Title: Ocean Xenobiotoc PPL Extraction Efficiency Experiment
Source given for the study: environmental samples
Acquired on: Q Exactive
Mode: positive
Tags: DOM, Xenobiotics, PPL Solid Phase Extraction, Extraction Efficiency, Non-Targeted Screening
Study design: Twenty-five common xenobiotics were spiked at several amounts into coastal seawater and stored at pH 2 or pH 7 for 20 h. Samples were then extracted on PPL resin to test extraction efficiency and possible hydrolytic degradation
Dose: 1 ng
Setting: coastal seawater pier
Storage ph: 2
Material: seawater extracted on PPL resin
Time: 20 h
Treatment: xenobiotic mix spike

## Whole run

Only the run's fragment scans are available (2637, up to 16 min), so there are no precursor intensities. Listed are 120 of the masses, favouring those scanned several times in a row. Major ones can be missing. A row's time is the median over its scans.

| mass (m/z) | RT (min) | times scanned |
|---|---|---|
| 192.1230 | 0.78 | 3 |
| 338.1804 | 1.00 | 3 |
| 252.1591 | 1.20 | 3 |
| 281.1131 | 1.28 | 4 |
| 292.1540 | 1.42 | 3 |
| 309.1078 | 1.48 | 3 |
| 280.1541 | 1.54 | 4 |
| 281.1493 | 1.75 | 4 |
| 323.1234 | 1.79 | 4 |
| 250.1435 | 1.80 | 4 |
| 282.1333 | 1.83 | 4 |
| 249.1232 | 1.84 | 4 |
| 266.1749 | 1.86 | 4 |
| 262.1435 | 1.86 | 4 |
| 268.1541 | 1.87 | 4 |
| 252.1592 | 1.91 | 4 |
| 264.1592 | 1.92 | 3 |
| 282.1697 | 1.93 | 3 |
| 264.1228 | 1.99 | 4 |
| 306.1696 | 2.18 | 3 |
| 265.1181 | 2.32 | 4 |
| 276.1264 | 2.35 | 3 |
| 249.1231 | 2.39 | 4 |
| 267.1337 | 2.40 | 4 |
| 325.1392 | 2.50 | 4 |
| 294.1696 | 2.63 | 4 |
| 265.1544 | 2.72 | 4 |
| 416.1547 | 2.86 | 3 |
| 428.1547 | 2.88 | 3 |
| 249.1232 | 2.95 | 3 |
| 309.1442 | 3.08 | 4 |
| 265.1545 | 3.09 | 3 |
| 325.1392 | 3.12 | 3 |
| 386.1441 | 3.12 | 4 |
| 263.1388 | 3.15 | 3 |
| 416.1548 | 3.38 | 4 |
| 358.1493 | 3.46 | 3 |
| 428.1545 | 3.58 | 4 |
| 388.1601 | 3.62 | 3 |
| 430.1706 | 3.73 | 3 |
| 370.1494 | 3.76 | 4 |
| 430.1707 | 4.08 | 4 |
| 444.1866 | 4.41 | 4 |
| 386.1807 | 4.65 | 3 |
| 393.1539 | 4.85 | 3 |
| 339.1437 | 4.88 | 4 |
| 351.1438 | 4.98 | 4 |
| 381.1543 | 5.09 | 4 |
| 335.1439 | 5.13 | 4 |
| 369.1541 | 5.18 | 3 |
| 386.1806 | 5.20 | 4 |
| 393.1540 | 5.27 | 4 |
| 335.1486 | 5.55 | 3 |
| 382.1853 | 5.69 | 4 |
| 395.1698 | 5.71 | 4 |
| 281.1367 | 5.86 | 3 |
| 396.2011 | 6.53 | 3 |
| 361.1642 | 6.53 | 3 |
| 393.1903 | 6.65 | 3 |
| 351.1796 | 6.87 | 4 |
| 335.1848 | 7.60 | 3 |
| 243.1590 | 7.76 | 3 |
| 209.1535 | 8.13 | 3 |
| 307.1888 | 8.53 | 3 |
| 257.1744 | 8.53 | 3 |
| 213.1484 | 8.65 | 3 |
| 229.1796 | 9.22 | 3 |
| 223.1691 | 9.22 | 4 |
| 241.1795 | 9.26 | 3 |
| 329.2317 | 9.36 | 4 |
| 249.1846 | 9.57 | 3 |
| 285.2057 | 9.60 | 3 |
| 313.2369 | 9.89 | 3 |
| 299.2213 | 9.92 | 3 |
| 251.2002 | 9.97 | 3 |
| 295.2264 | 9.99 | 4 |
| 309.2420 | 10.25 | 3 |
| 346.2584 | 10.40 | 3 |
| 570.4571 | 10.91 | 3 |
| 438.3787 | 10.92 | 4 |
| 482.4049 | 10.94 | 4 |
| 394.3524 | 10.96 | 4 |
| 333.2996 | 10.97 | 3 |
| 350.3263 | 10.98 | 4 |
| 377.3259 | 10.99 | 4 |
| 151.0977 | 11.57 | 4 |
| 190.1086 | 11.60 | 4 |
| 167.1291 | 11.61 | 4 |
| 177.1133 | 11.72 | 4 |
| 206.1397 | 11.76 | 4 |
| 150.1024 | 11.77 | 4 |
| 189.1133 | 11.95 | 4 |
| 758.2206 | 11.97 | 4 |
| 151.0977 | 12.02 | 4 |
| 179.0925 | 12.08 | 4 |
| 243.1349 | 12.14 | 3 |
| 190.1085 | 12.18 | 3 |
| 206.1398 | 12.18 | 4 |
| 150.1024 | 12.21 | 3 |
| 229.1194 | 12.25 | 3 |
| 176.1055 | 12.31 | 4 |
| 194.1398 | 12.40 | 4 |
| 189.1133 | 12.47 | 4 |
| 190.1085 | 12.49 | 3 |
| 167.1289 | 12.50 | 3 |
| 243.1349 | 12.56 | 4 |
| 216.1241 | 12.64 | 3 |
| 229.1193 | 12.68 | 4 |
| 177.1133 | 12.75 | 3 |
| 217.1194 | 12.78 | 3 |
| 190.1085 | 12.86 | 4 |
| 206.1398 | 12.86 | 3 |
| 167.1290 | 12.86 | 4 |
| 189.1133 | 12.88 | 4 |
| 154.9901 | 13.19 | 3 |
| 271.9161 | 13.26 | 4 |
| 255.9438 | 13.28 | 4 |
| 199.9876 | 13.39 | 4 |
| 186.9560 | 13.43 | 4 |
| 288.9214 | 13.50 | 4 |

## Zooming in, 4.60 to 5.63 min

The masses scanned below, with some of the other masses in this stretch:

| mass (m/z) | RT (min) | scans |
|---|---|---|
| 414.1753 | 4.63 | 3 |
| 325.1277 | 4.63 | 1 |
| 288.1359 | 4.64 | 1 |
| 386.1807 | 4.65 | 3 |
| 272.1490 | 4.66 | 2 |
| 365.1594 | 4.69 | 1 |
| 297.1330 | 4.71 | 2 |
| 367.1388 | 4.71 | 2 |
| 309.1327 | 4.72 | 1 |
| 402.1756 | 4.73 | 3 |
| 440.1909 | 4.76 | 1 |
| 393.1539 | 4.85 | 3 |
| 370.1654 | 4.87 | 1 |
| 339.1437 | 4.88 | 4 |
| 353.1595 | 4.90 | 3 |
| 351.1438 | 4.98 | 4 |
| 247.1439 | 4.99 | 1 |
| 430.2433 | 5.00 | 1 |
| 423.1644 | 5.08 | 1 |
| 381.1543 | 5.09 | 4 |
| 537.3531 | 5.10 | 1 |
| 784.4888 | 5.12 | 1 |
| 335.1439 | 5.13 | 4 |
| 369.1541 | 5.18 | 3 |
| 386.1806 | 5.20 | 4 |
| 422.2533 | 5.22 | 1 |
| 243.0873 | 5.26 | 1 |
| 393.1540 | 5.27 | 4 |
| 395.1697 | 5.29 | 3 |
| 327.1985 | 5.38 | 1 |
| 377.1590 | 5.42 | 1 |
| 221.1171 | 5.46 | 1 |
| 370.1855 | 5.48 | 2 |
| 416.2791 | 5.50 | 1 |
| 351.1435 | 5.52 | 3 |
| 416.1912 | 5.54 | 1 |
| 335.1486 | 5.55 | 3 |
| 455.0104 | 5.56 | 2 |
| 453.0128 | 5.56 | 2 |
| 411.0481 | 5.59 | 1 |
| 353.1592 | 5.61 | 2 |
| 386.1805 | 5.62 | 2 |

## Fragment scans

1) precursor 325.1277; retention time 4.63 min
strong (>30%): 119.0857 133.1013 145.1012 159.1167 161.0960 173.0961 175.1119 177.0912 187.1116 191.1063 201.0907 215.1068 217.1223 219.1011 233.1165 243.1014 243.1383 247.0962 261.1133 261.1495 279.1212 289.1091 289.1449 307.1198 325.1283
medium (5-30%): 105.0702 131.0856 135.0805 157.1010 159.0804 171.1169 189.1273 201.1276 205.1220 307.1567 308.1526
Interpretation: Ion C16H21O7+, likely [M+H]+ of C16H20O7; structure open.
Assigned peaks: 105.0702 C8H9+; 119.0857 C9H11+; 131.0856 C10H11+ (loss of C6H10O7); 135.0805 C9H11O+ (loss of C7H10O6); 145.1012 C11H13+ (loss of C5H8O7); 157.1010 C12H13+ (loss of C4H8O7); 159.0804 C11H11O+ (loss of C5H10O6); 159.1167 C12H15+ (loss of C4H6O7); 161.0960 C11H13O+ (loss of C5H8O6); 171.1169 C13H15+ (loss of C3H6O7); 173.0961 C12H13O+ (loss of C4H8O6); 175.1119 C12H15O+ (loss of C4H6O6); 177.0912 C11H13O2+ (loss of C5H8O5); 187.1116 C13H15O+ (loss of C3H6O6); 189.1273 C13H17O+ (loss of C3H4O6); 191.1063 C12H15O2+ (loss of C4H6O5); 201.0907 C13H13O2+ (loss of C3H8O5); 201.1276 C14H17O+ (loss of C2H4O6); 205.1220 C13H17O2+ (loss of C3H4O5); 215.1068 C14H15O2+ (loss of C2H6O5); 217.1223 C14H17O2+ (loss of C2H4O5); 219.1011 C13H15O3+ (loss of C3H6O4); 243.1014 C15H15O3+; 247.0962 C14H15O4+ (loss of C2H6O3); 261.1133 C15H17O4+ (loss of CH2O2 + H2O); 325.1283 C16H21O7+ (precursor)

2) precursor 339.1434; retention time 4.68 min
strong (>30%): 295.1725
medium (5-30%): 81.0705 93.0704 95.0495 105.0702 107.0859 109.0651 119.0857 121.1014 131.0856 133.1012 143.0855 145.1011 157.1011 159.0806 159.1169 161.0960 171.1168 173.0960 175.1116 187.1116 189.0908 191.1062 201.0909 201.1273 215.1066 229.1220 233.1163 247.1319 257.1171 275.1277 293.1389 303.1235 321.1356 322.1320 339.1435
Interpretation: Ion C17H23O7+, likely [M+H]+ of C17H22O7; structure open.

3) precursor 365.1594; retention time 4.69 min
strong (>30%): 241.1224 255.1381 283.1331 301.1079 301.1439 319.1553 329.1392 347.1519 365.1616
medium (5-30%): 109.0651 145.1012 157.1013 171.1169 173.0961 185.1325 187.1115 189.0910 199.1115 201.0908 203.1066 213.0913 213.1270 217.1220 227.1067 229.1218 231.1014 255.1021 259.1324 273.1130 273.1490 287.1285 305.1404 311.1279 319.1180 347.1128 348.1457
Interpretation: Ion C19H25O7+, likely [M+H]+ of C19H24O7; structure open.
Assigned peaks: 109.0651 C7H9O+; 145.1012 C11H13+; 157.1013 C12H13+; 171.1169 C13H15+ (loss of C6H10O7); 173.0961 C12H13O+ (loss of C7H12O6); 185.1325 C14H17+ (loss of C5H8O7); 187.1115 C13H15O+ (loss of C6H10O6); 189.0910 C12H13O2+ (loss of C7H12O5); 199.1115 C14H15O+ (loss of C5H10O6); 201.0908 C13H13O2+ (loss of C6H12O5); 203.1066 C13H15O2+ (loss of C6H10O5); 213.0913 C14H13O2+ (loss of C5H12O5); 213.1270 C15H17O+ (loss of C4H8O6); 217.1220 C14H17O2+ (loss of C5H8O5); 227.1067 C15H15O2+ (loss of C4H10O5); 231.1014 C14H15O3+ (loss of C5H10O4); 241.1224 C16H17O2+ (loss of C3H8O5); 255.1021 C16H15O3+; 255.1381 C17H19O2+ (loss of C2H6O5); 273.1130 C16H17O4+ (loss of C3H8O3); 273.1490 C17H21O3+ (loss of C2H4O4); 283.1331 C18H19O3+; 287.1285 C17H19O4+ (loss of C2H6O3); 301.1079 C17H17O5+; 301.1439 C18H21O4+ (loss of CH2O2 + H2O); 311.1279 C19H19O4+ (loss of 3 H2O); 319.1180 C17H19O6+ (loss of C2H6O); 319.1553 C18H23O5+ (loss of CH2O2); 329.1392 C19H21O5+ (loss of 2 H2O); 365.1616 C19H25O7+ (precursor)

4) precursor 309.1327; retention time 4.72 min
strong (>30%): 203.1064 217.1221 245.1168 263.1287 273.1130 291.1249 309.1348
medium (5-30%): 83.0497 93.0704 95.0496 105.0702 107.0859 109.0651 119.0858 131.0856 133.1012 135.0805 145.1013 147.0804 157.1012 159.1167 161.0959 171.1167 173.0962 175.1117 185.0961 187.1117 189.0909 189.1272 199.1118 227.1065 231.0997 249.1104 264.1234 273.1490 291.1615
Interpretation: The ion is C16H21O6+.
Assigned peaks: 83.0497 C5H7O+; 93.0704 C7H9+; 95.0496 C6H7O+; 105.0702 C8H9+; 107.0859 C8H11+; 109.0651 C7H9O+; 119.0858 C9H11+ (loss of C7H10O6); 131.0856 C10H11+ (loss of C6H10O6); 135.0805 C9H11O+ (loss of C7H10O5); 145.1013 C11H13+ (loss of C5H8O6); 147.0804 C10H11O+ (loss of C6H10O5); 157.1012 C12H13+ (loss of C4H8O6); 159.1167 C12H15+ (loss of C4H6O6); 161.0959 C11H13O+ (loss of C5H8O5); 171.1167 C13H15+ (loss of C3H6O6); 173.0962 C12H13O+ (loss of C4H8O5); 175.1117 C12H15O+ (loss of C4H6O5); 185.0961 C13H13O+ (loss of C3H8O5); 187.1117 C13H15O+ (loss of C3H6O5); 189.0909 C12H13O2+ (loss of C4H8O4); 189.1272 C13H17O+ (loss of C3H4O5); 199.1118 C14H15O+ (loss of C2H6O5); 203.1064 C13H15O2+ (loss of C3H6O4); 217.1221 C14H17O2+ (loss of C2H4O4); 227.1065 C15H15O2+; 263.1287 C15H19O4+ (loss of CH2O2); 273.1130 C16H17O4+ (loss of 2 H2O); 309.1348 C16H21O6+ (precursor)

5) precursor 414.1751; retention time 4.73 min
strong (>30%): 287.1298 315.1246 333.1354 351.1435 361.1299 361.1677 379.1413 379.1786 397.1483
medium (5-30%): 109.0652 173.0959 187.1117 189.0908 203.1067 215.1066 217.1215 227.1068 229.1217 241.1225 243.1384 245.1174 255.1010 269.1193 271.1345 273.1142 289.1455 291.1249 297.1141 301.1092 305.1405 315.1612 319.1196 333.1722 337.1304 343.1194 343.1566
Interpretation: Ion C19H28NO9+, likely [M+NH4]+ of C19H24O9; structure open.

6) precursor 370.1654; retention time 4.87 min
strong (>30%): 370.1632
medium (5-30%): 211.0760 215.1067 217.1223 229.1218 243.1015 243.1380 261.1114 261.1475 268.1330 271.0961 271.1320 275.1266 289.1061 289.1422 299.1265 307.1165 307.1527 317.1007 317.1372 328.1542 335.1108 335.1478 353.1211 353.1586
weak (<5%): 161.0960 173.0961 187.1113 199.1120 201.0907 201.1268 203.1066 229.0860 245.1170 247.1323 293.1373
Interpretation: By mass alone: 173.0961 C12H13O+.

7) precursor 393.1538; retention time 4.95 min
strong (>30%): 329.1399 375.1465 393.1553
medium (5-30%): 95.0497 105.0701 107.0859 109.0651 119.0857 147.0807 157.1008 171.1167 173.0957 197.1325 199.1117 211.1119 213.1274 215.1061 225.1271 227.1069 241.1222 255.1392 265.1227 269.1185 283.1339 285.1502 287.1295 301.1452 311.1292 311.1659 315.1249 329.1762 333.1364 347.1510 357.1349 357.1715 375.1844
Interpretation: The ion is C20H25O8+.
Assigned peaks: 95.0497 C6H7O+; 105.0701 C8H9+; 107.0859 C8H11+; 109.0651 C7H9O+; 119.0857 C9H11+; 147.0807 C10H11O+; 157.1008 C12H13+; 171.1167 C13H15+; 173.0957 C12H13O+; 197.1325 C15H17+ (loss of C5H8O8); 199.1117 C14H15O+ (loss of C6H10O7); 211.1119 C15H15O+ (loss of C5H10O7); 213.1274 C15H17O+ (loss of C5H8O7); 225.1271 C16H17O+ (loss of C4H8O7); 227.1069 C15H15O2+ (loss of C5H10O6); 241.1222 C16H17O2+ (loss of C4H8O6); 255.1392 C17H19O2+ (loss of C3H6O6); 265.1227 C18H17O2+; 269.1185 C17H17O3+ (loss of C3H8O5); 283.1339 C18H19O3+ (loss of C2H6O5); 311.1292 C19H19O4+; 329.1399 C19H21O5+ (loss of CH2O2 + H2O); 357.1349 C20H21O6+ (loss of 2 H2O); 393.1553 C20H25O8+ (precursor)

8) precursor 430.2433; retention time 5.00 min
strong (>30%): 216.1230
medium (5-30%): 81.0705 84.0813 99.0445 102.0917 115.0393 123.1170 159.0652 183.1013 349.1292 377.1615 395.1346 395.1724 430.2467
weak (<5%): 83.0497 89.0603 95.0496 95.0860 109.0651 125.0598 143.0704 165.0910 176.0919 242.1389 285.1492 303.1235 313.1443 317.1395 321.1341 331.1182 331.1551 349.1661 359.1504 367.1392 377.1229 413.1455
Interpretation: Likely COC(=O)CCC(=O)OCCN1C(C)(C)CC(OC(=O)CCC(=O)OC)CC1(C)C (C21H35NO8, [M+H]+).
Candidates for C21H35NO8 [M+H]+, with the chance of each: COC(=O)CCC(=O)OCCN1C(C)(C)CC(OC(=O)CCC(=O)OC)CC1(C)C: 73%; other: 27%
Assigned peaks: 81.0705 C6H9+; 84.0813 C5H10N+ tetrahydropyridinium (piperidine type); 99.0445 C5H7O2+; 102.0917 C5H12NO+; 115.0393 C5H7O3+ (*C(=O)CCC(=O)OC); 123.1170 C9H15+; 159.0652 C7H11O4+ (*CCOC(=O)CCC(=O)OC); 183.1013 C10H15O3+; 216.1230 C10H18NO4+; 331.1551 C19H23O5+; 349.1661 C19H25O6+; 430.2467 C21H36NO8+ (precursor)

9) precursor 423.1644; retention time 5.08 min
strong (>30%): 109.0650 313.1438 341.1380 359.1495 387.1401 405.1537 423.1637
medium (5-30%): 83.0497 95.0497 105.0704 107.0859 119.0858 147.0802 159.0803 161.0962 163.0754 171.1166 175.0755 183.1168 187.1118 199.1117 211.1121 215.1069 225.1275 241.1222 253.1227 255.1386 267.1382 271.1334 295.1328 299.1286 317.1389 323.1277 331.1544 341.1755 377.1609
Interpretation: Ion C21H27O9+, likely [M+H]+ of C21H26O9; structure open. Class: Prenol lipids.
Assigned peaks: 83.0497 C5H7O+; 95.0497 C6H7O+; 105.0704 C8H9+; 107.0859 C8H11+; 109.0650 C7H9O+; 119.0858 C9H11+; 147.0802 C10H11O+; 159.0803 C11H11O+; 161.0962 C11H13O+; 163.0754 C10H11O2+; 171.1166 C13H15+; 175.0755 C11H11O2+; 183.1168 C14H15+; 187.1118 C13H15O+; 199.1117 C14H15O+; 211.1121 C15H15O+; 215.1069 C14H15O2+; 225.1275 C16H17O+ (loss of C5H10O8); 241.1222 C16H17O2+ (loss of C5H10O7); 253.1227 C17H17O2+ (loss of C4H10O7); 255.1386 C17H19O2+ (loss of C4H8O7); 267.1382 C18H19O2+ (loss of C3H8O7); 271.1334 C17H19O3+ (loss of C4H8O6); 295.1328 C19H19O3+; 299.1286 C18H19O4+ (loss of C3H8O5); 313.1438 C19H21O4+ (loss of C2H6O5); 317.1389 C18H21O5+ (loss of C3H6O4); 323.1277 C20H19O4+; 331.1544 C19H23O5+ (loss of C2H4O4); 359.1495 C20H23O6+ (loss of CH2O2 + H2O); 377.1609 C20H25O7+ (loss of CH2O2); 423.1637 C21H27O9+ (precursor)

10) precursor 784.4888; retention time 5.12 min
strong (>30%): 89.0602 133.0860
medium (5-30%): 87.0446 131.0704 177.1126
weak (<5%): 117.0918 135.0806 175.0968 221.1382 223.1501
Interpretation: Likely HO-PEG17-OH, OCCOCCOCCOCCOCCOCCOCCOCCOCCOCCOCCOCCOCCOCCOCCOCCOCCO (C34H70O18, [M+NH4]+).
Candidates for C34H70O18 [M+NH4]+, with the chance of each: HO-PEG17-OH, OCCOCCOCCOCCOCCOCCOCCOCCOCCOCCOCCOCCOCCOCCOCCOCCOCCO: 87%; other: 13%
Assigned peaks: 87.0446 C4H7O2+; 89.0602 C4H9O2+ (*CCOCCO); 131.0704 C6H11O3+; 177.1126 C8H17O4+ (*CCOCCOCCOCCO)

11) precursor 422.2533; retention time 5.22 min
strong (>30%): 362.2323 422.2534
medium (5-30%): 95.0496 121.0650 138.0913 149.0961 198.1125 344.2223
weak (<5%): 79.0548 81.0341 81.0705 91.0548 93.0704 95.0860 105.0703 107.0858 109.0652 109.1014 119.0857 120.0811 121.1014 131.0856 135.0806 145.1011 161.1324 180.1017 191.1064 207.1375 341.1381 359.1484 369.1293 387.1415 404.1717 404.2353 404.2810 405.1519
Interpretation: The ion is C23H36NO6+.
Assigned peaks: 79.0548 C6H7+; 81.0341 C5H5O+; 81.0705 C6H9+; 91.0548 C7H7+; 93.0704 C7H9+; 95.0496 C6H7O+; 95.0860 C7H11+; 105.0703 C8H9+; 107.0858 C8H11+; 109.0652 C7H9O+; 109.1014 C8H13+; 119.0857 C9H11+; 120.0811 C8H10N+; 121.0650 C8H9O+; 131.0856 C10H11+; 135.0806 C9H11O+; 138.0913 C8H12NO+; 145.1011 C11H13+; 149.0961 C10H13O+; 161.1324 C12H17+; 180.1017 C10H14NO2+; 191.1064 C12H15O2+; 198.1125 C10H16NO3+; 207.1375 C13H19O2+; 344.2223 C21H30NO3+ (loss of C2H6O3); 422.2534 C23H36NO6+ (precursor)

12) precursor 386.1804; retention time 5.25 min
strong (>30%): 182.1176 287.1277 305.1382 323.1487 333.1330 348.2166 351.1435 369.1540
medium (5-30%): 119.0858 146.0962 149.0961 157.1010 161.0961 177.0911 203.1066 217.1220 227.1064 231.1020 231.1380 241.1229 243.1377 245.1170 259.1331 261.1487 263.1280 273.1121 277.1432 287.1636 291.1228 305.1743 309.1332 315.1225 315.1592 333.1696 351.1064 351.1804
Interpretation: The ion is C18H28NO8+.
Assigned peaks: 119.0858 C9H11+; 149.0961 C10H13O+; 157.1010 C12H13+; 161.0961 C11H13O+; 177.0911 C11H13O2+; 182.1176 C10H16NO2+; 203.1066 C13H15O2+ (loss of C5H13NO6); 217.1220 C14H17O2+ (loss of C4H11NO6); 227.1064 C15H15O2+; 231.1380 C15H19O2+ (loss of C3H9NO6); 241.1229 C16H17O2+; 243.1377 C16H19O2+; 245.1170 C15H17O3+; 259.1331 C16H19O3+; 261.1487 C16H21O3+ (loss of C2H7NO5); 263.1280 C15H19O4+ (loss of C3H9NO4); 273.1121 C16H17O4+; 277.1432 C16H21O4+ (loss of C2H7NO4); 287.1277 C17H19O4+; 291.1228 C16H19O5+; 305.1382 C17H21O5+; 309.1332 C16H21O6+ (loss of C2H7NO2); 315.1225 C18H19O5+; 323.1487 C17H23O6+ (loss of CH5NO2)

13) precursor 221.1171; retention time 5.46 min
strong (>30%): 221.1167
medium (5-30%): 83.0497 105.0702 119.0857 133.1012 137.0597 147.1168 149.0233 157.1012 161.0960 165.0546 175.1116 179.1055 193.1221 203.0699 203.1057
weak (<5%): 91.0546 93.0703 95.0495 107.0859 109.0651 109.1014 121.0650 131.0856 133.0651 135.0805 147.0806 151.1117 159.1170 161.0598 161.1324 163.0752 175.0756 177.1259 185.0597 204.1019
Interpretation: Ion C13H17O3+, likely [M+H]+ of C13H16O3; structure open.
Assigned peaks: 83.0497 C5H7O+ (loss of C8H10O2); 91.0546 C7H7+ (loss of C6H10O3); 93.0703 C7H9+ (loss of C6H8O3); 95.0495 C6H7O+ (loss of C7H10O2); 105.0702 C8H9+ (loss of C5H8O3); 107.0859 C8H11+ (loss of C5H6O3); 109.0651 C7H9O+ (loss of C6H8O2); 109.1014 C8H13+ (loss of C5H4O3); 119.0857 C9H11+ (loss of C4H6O3); 121.0650 C8H9O+ (loss of C5H8O2); 131.0856 C10H11+ (loss of C3H6O3); 133.0651 C9H9O+ (loss of C4H8O2); 135.0805 C9H11O+ (loss of C4H6O2); 137.0597 C8H9O2+ (loss of C5H8O); 147.0806 C10H11O+ (loss of C3H6O2); 147.1168 C11H15+ (loss of C2H2O3); 149.0233 C8H5O3+ (loss of C5H12); 151.1117 C10H15O+ (loss of C3H2O2); 157.1012 C12H13+ (loss of CH2O2 + H2O); 159.1170 C12H15+ (loss of CH2O3); 161.0598 C10H9O2+ (loss of C3H8O); 161.0960 C11H13O+ (loss of C2H4O2); 163.0752 C10H11O2+ (loss of C3H6O); 165.0546 C9H9O3+ (loss of C4H8); 175.0756 C11H11O2+ (loss of C2H6O); 175.1116 C12H15O+ (loss of CH2O2); 193.1221 C12H17O2+ (loss of CO); 221.1167 C13H17O3+ (precursor)

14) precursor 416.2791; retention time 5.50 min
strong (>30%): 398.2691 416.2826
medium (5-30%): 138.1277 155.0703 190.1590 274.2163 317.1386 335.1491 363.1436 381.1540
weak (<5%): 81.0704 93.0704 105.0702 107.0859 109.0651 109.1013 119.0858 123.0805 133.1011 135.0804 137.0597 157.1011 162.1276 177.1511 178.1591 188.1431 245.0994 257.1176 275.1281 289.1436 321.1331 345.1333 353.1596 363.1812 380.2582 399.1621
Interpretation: Ion C25H38NO4+, likely [M+H]+ of C25H37NO4; structure open.
Candidates for C25H37NO4 [M+H]+, with the chance of each: Phomacin C, CC1=CC2C=C(C)C(C)C3C(CC(C)C)NC(=O)C23C(=O)C=CC(O)CC(CO)C1: 9%; Cytochrysin B, CC1=CC2C=C(C)C(C)C3C(CC(C)C)NC(=O)C23OC(=O)C=CC(O)CC(C)C1: 4%; other: 87%
Assigned peaks: 81.0704 C6H9+; 93.0704 C7H9+; 105.0702 C8H9+; 107.0859 C8H11+; 109.0651 C7H9O+; 109.1013 C8H13+; 119.0858 C9H11+; 123.0805 C8H11O+; 135.0804 C9H11O+; 137.0597 C8H9O2+; 138.1277 C9H16N+; 155.0703 C8H11O3+; 157.1011 C12H13+; 162.1276 C11H16N+; 177.1511 C12H19N+•; 178.1591 C12H20N+; 188.1431 C13H18N+; 190.1590 C13H20N+; 257.1176 C16H17O3+ (loss of C9H21NO); 274.2163 C18H28NO+ (loss of C7H10O3); 275.1281 C16H19O4+ (loss of C9H19N); 289.1436 C17H21O4+ (loss of C8H17N); 380.2582 C25H34NO2+ (loss of 2 H2O); 398.2691 C25H36NO3+ (loss of H2O); 416.2826 C25H38NO4+ (precursor)

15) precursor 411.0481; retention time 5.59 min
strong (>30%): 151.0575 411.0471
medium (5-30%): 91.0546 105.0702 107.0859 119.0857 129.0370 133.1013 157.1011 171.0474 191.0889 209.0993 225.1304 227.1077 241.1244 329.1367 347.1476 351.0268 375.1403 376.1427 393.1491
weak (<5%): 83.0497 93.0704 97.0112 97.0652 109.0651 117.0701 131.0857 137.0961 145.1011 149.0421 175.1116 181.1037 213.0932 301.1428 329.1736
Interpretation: By mass alone: 157.1011 C12H13+, 145.1011 C11H13+, 137.0961 C9H13O+, 131.0857 C10H11+, 119.0857 C9H11+, 117.0701 C9H9+, 109.0651 C7H9O+, 107.0859 C8H11+, 105.0702 C8H9+, 97.0652 C6H9O+, 93.0704 C7H9+, 91.0546 C7H7+, 83.0497 C5H7O+.

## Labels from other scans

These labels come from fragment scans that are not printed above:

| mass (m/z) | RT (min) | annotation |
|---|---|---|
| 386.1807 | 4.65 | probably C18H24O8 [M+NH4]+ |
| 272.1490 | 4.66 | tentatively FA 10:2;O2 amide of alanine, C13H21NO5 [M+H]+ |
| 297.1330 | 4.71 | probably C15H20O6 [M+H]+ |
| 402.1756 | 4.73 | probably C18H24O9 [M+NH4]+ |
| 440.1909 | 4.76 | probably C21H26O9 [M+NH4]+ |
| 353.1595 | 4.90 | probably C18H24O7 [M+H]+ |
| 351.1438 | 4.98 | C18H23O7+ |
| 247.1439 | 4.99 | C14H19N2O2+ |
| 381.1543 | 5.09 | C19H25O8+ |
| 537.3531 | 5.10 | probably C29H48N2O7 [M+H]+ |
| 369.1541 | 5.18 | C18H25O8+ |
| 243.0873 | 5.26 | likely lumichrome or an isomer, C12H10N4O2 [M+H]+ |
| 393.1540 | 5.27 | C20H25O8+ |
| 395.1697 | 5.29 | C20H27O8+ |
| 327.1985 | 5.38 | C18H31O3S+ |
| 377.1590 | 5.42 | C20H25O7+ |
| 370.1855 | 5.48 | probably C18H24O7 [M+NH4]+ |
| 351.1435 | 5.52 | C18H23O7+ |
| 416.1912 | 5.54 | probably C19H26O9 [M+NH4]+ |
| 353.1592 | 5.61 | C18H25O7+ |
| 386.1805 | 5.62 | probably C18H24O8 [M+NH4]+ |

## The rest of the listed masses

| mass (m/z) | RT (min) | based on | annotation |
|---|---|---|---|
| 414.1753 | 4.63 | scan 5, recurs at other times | probably C19H24O9 [M+NH4]+ (perhaps background, or a peak's tail) |
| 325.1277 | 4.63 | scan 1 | probably C16H20O7 [M+H]+ |
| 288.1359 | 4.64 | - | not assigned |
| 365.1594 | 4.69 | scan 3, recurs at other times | probably C19H24O7 [M+H]+ (perhaps background, or a peak's tail) |
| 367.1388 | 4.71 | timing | probably [M+H-H2O]+ of the molecule that gives 402.1756 (C18H24O9) |
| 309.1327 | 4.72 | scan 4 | C16H21O6+ |
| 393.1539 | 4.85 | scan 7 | C20H25O8+ |
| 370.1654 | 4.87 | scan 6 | not assigned |
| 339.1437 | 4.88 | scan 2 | probably C17H22O7 [M+H]+ |
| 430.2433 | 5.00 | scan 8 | likely COC(=O)CCC(=O)OCCN1C(C)(C)CC(OC(=O)CCC(=O)OC)CC1(C)C, C21H35NO8 [M+H]+, usually a lab contaminant |
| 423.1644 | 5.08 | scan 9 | probably C21H26O9 [M+H]+ |
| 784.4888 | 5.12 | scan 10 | likely HO-PEG17-OH, C34H70O18 [M+NH4]+, usually a lab contaminant |
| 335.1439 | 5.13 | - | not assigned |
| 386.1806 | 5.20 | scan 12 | C18H28NO8+ |
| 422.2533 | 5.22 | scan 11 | C23H36NO6+ |
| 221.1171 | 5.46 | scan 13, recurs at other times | probably C13H16O3 [M+H]+ (perhaps background, or a peak's tail) |
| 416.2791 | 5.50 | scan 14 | probably C25H37NO4 [M+H]+ |
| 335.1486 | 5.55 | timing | probably [M+H-H2O]+ of the molecule that gives 370.1855 (C18H24O7) |
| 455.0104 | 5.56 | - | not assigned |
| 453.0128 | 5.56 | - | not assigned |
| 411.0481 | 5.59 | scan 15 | not assigned |

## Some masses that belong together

- At 4.73 min, 2 masses probably come from one molecule, C18H24O9: 402.1756 [M+NH4]+ and 367.1388 [M+H-H2O]+.
- At 5.48 min, 2 masses probably come from one molecule, C18H24O7: 370.1855 [M+NH4]+ and 335.1486 [M+H-H2O]+.